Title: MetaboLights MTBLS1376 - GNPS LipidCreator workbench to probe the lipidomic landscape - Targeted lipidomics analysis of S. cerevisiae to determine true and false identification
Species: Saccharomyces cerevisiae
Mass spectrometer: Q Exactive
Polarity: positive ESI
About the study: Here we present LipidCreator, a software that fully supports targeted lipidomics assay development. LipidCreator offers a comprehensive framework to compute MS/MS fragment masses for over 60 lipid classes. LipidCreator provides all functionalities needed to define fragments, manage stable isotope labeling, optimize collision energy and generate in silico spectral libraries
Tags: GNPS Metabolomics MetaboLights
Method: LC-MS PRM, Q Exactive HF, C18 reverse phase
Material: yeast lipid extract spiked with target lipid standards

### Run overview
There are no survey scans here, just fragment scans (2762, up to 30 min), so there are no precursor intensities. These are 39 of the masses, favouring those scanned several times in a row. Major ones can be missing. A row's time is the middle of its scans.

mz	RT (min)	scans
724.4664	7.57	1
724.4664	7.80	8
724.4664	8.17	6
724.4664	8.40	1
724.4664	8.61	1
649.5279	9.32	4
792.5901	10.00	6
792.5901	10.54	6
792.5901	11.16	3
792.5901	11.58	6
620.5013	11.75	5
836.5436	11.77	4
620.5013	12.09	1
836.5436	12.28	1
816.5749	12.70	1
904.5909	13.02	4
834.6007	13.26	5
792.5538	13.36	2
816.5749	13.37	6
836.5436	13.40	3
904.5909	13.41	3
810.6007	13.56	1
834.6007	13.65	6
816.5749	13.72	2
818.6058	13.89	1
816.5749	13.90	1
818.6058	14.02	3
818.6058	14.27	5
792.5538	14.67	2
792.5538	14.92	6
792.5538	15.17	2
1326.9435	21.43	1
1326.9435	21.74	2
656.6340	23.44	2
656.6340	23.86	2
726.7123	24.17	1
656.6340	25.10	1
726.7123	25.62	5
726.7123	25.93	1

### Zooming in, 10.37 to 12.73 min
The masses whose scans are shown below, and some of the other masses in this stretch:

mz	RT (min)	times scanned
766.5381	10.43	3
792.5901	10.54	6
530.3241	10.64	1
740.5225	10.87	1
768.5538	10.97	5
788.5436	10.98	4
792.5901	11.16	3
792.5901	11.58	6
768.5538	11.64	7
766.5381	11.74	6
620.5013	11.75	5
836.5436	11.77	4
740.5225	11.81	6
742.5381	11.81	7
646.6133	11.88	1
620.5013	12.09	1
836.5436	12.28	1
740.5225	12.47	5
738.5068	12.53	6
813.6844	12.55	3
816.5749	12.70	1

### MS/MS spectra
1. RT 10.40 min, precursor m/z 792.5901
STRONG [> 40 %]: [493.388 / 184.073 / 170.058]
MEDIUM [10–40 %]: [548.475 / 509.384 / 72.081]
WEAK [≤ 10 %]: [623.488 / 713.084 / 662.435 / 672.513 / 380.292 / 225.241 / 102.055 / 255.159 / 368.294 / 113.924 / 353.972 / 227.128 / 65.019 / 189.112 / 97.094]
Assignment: Level 3: PC O-38:6 | C46H82NO7P | [M+H]+.
Peak assignments: m/z 72.081 C4H10N+; m/z 102.055 C4H8NO2+; m/z 170.058 C4H13NO4P+; m/z 184.073 C5H15NO4P+; m/z 255.159 C14H23O4+; m/z 368.294 C25H38NO+; m/z 380.292 C19H43NO4P+; m/z 672.513 C41H71NO4P+ (loss of C5H12O3)

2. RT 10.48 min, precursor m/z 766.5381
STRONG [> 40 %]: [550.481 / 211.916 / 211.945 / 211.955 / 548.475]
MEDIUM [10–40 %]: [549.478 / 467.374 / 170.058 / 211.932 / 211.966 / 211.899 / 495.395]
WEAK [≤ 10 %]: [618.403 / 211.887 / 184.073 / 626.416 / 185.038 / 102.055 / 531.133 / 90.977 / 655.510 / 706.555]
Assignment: Tentative composition C43H77NO8P+.

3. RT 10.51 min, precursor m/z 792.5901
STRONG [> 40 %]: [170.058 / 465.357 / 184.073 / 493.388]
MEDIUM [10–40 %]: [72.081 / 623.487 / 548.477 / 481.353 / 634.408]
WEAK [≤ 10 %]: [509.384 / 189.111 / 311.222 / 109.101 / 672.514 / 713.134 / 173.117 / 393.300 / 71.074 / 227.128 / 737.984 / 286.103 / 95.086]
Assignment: ether phosphatidylcholine; PC O-38:6; C46H82NO7P; [M+H]+.
Peak assignments: m/z 72.081 C4H10N+; m/z 109.101 C8H13+; m/z 170.058 C4H13NO4P+; m/z 184.073 C5H15NO4P+; m/z 189.111 C9H17O4+; m/z 311.222 C18H31O4+; m/z 672.514 C41H71NO4P+ (loss of C5H12O3)

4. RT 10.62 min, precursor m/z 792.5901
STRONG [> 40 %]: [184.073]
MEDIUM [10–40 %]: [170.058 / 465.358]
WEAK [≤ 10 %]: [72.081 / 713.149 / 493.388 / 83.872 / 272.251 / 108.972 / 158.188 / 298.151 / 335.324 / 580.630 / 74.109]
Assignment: [M+H]+ of PC O-38:6, C46H82NO7P (rule-based lipid annotation).
Peak assignments: m/z 72.081 C4H10N+; m/z 170.058 C4H13NO4P+; m/z 184.073 C5H15NO4P+

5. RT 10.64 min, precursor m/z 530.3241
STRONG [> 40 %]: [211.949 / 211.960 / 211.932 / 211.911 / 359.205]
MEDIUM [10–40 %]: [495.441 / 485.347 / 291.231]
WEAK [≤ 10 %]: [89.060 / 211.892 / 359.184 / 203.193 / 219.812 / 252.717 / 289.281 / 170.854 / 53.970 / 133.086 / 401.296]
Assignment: Fragments with one fitting formula: 133.086 C6H13O3+, 89.060 C4H9O2+. No confident formula. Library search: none.

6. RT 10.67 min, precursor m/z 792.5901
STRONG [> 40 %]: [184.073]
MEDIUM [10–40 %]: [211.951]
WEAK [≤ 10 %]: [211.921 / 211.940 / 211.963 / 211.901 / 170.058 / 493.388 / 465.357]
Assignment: Level 3: PC O-38:6 | C46H82NO7P | [M+H]+.
Peak assignments: m/z 184.073 C5H15NO4P+

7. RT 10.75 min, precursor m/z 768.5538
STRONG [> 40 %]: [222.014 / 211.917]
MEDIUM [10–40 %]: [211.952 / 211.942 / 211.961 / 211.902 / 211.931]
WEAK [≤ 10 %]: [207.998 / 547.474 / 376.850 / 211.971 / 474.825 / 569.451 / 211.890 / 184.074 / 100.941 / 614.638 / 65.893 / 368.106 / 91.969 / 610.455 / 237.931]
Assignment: Tentative composition C43H79NO8P+.

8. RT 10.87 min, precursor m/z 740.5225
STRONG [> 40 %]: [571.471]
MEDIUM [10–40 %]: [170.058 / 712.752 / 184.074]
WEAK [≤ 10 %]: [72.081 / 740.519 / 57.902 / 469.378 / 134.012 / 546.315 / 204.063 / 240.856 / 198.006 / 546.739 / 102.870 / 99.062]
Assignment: Likely formula C41H74NO8P ([M+H]+, ion C41H75NO8P+).
Peak assignments: m/z 72.081 C4H10N+; m/z 170.058 C4H13NO4P+; m/z 184.074 C5H15NO4P+; m/z 571.471 C37H63O4+ (loss of C4H12NO4P); m/z 740.519 C41H75NO8P+ precursor
Ranked candidates for C41H74NO8P [M+H]+: CCC=CCC=CCC=CCCCCCCCC(=O)OC(COC(=O)CCCCCCCC=CCCCCCC)COP(=O)(O)OCCN(C)C, p=0.05; CCC=CCC=CCC=CCCCCCCCC(=O)OCC(COP(=O)(O)OCCN(C)C)OC(=O)CCCCCCCC=CCCCCCC, p=0.05; something else, p=0.90

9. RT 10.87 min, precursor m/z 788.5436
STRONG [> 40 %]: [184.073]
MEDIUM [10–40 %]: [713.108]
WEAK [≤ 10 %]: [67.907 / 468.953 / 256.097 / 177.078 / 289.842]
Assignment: Tentative composition C42H79NO10P+. Likely class: Glycerophospholipids.
Peak assignments: m/z 184.073 C5H15NO4P+

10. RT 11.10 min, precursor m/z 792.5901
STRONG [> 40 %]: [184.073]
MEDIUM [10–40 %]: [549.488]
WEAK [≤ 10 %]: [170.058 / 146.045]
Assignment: Likely formula C46H82NO7P ([M+H]+, ion C46H83NO7P+). Likely class: Glycerophospholipids.
Peak assignments: m/z 184.073 C5H15NO4P+; m/z 549.488 C35H65O4+

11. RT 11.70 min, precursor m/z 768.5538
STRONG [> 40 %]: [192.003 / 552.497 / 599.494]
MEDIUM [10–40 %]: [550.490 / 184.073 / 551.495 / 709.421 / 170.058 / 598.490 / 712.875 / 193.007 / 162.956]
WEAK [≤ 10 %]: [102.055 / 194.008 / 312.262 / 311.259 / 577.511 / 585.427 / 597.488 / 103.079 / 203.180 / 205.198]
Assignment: Tentative composition C43H79NO8P+.

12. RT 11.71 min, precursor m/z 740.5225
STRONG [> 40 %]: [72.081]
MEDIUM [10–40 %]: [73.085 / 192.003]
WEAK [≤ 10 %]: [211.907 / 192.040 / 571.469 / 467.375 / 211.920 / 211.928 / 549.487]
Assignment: Tentative composition C41H75NO8P+.
Peak assignments: m/z 72.081 C4H10N+

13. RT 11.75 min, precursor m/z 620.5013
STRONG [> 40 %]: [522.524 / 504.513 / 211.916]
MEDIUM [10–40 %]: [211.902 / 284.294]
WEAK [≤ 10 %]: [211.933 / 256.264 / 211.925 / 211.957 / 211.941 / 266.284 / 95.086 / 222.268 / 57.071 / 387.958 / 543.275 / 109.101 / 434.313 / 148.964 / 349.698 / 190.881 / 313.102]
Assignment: Tentatively the lipid CerP 34:0;O2 (C34H70NO6P, [M+H]+).

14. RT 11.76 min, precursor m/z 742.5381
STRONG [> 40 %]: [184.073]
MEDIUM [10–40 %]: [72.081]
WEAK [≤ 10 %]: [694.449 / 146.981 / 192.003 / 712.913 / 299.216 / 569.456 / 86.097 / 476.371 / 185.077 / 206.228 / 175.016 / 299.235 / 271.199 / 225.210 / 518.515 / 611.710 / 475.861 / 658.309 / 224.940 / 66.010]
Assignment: Likely formula C41H76NO8P ([M+H]+, ion C41H77NO8P+).
Peak assignments: m/z 72.081 C4H10N+; m/z 184.073 C5H15NO4P+

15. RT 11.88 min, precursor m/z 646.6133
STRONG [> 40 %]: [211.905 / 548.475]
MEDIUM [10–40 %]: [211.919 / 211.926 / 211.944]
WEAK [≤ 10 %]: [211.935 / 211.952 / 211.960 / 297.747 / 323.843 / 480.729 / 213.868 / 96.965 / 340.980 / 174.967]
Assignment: Likely inorganic or metal-containing ion.

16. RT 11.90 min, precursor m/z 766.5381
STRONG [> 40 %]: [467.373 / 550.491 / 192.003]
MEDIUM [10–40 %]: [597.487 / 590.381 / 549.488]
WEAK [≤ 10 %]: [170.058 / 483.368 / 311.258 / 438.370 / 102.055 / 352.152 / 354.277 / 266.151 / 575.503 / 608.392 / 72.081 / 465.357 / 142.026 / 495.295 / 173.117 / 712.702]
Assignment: Likely formula C43H76NO8P ([M+H]+, ion C43H77NO8P+).
Peak assignments: m/z 102.055 C4H8NO2+; m/z 170.058 C4H13NO4P+; m/z 266.151 C11H25NO4P+; m/z 311.258 C19H35O3+; m/z 352.152 C14H27NO7P+; m/z 354.277 C17H41NO4P+; m/z 438.370 C23H53NO4P+; m/z 467.373 C28H51O5+; m/z 549.488 C35H65O4+; m/z 575.503 C37H67O4+ (loss of C6H10NO4P); m/z 590.381 C30H57NO8P+ (loss of C13H20)
Ranked candidates for C43H76NO8P [M+H]+: CCC=CCC=CCC=CCC=CCC=CCCCC(=O)OC(COC(=O)CCCCCCCCCCCCCCC)COP(=O)(O)OCCN(C)C, p=0.04; CCCCCC=CCC=CCC=CCC=CCCCC(=O)OCC(COP(=O)(O)OCCN(C)C)OC(=O)CCCCCCCC=CCCCCCC, p=0.03; CCC=CCC=CCC=CCC=CCCCCC(=O)OC(COC(=O)CCCCCCCC=CCCCCCCCC)COP(=O)(O)OCCN(C)C, p=0.03; something else, p=0.90

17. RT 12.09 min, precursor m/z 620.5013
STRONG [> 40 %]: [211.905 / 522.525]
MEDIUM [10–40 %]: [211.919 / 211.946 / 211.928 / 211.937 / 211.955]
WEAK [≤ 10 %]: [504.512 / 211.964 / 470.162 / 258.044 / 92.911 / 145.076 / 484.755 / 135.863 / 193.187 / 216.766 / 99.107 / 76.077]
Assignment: Composition C34H71NO6P+; not identified further. Some main peaks are unassigned, so the spectrum may be mixed.

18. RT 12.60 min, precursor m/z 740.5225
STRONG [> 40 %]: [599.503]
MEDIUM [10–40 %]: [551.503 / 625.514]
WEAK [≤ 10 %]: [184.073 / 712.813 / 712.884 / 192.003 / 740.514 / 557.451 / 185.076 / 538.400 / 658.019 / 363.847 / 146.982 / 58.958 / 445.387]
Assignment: Tentative composition C41H75NO8P+.
Peak assignments: m/z 184.073 C5H15NO4P+; m/z 551.503 C35H67O4+ (loss of C6H8NO4P); m/z 599.503 C39H67O4+ (loss of C2H8NO4P)

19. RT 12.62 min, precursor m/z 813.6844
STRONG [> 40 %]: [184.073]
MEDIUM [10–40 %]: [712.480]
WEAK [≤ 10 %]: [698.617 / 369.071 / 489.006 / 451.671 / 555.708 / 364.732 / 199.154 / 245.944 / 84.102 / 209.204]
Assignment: Level 3: SM 42:2;O2 | C47H93N2O6P | [M+H]+.
Peak assignments: m/z 184.073 C5H15NO4P+

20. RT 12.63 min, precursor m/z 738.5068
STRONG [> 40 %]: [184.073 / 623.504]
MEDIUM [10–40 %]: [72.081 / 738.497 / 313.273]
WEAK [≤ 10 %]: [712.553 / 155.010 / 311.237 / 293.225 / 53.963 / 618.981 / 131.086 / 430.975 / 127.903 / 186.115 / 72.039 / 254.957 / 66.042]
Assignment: Tentative composition C41H73NO8P+.
Peak assignments: m/z 72.081 C4H10N+; m/z 155.010 C3H8O5P+; m/z 184.073 C5H15NO4P+; m/z 311.237 C22H31O+; m/z 313.273 C19H37O3+; m/z 623.504 C37H70NO4P+•

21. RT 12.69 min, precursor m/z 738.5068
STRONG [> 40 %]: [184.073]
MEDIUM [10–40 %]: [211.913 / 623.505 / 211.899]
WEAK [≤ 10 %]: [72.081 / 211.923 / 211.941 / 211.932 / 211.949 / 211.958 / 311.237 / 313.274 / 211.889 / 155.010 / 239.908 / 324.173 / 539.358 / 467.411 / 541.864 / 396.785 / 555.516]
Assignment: Tentative composition C41H73NO8P+. Likely class: Glycerophospholipids.
Peak assignments: m/z 72.081 C4H10N+; m/z 184.073 C5H15NO4P+; m/z 623.505 C37H70NO4P+•

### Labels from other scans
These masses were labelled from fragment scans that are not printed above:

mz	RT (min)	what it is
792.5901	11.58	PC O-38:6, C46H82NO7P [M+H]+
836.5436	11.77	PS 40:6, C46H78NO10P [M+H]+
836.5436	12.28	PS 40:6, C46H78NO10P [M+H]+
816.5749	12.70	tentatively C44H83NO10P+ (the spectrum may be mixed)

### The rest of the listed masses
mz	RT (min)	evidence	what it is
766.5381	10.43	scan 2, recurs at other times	tentatively C43H77NO8P+ (perhaps background, or a peak's tail)
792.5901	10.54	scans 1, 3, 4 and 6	PC O-38:6, C46H82NO7P [M+H]+
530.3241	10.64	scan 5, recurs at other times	unlabelled (perhaps background, or a peak's tail)
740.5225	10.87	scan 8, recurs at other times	probably C41H74NO8P [M+H]+ (perhaps background, or a peak's tail)
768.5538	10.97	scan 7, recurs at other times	tentatively C43H79NO8P+ (perhaps background, or a peak's tail)
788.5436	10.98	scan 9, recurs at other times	tentatively C42H79NO10P+ (perhaps background, or a peak's tail)
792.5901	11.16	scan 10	probably C46H82NO7P [M+H]+
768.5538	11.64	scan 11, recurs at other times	tentatively C43H79NO8P+ (perhaps background, or a peak's tail)
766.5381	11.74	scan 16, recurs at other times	probably C43H76NO8P [M+H]+ (perhaps background, or a peak's tail)
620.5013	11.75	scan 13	tentatively CerP 34:0;O2, C34H70NO6P [M+H]+
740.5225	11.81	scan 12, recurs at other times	tentatively C41H75NO8P+ (perhaps background, or a peak's tail)
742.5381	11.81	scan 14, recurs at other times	probably C41H76NO8P [M+H]+ (perhaps background, or a peak's tail)
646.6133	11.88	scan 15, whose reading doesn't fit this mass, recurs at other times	unlabelled (perhaps background, or a peak's tail)
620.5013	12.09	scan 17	probably C34H71NO6P+ (the spectrum may be mixed)
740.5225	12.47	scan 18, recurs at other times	tentatively C41H75NO8P+ (perhaps background, or a peak's tail)
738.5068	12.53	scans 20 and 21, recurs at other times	tentatively C41H73NO8P+ (perhaps background, or a peak's tail)
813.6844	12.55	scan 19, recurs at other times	SM 42:2;O2, C47H93N2O6P [M+H]+ (perhaps background, or a peak's tail)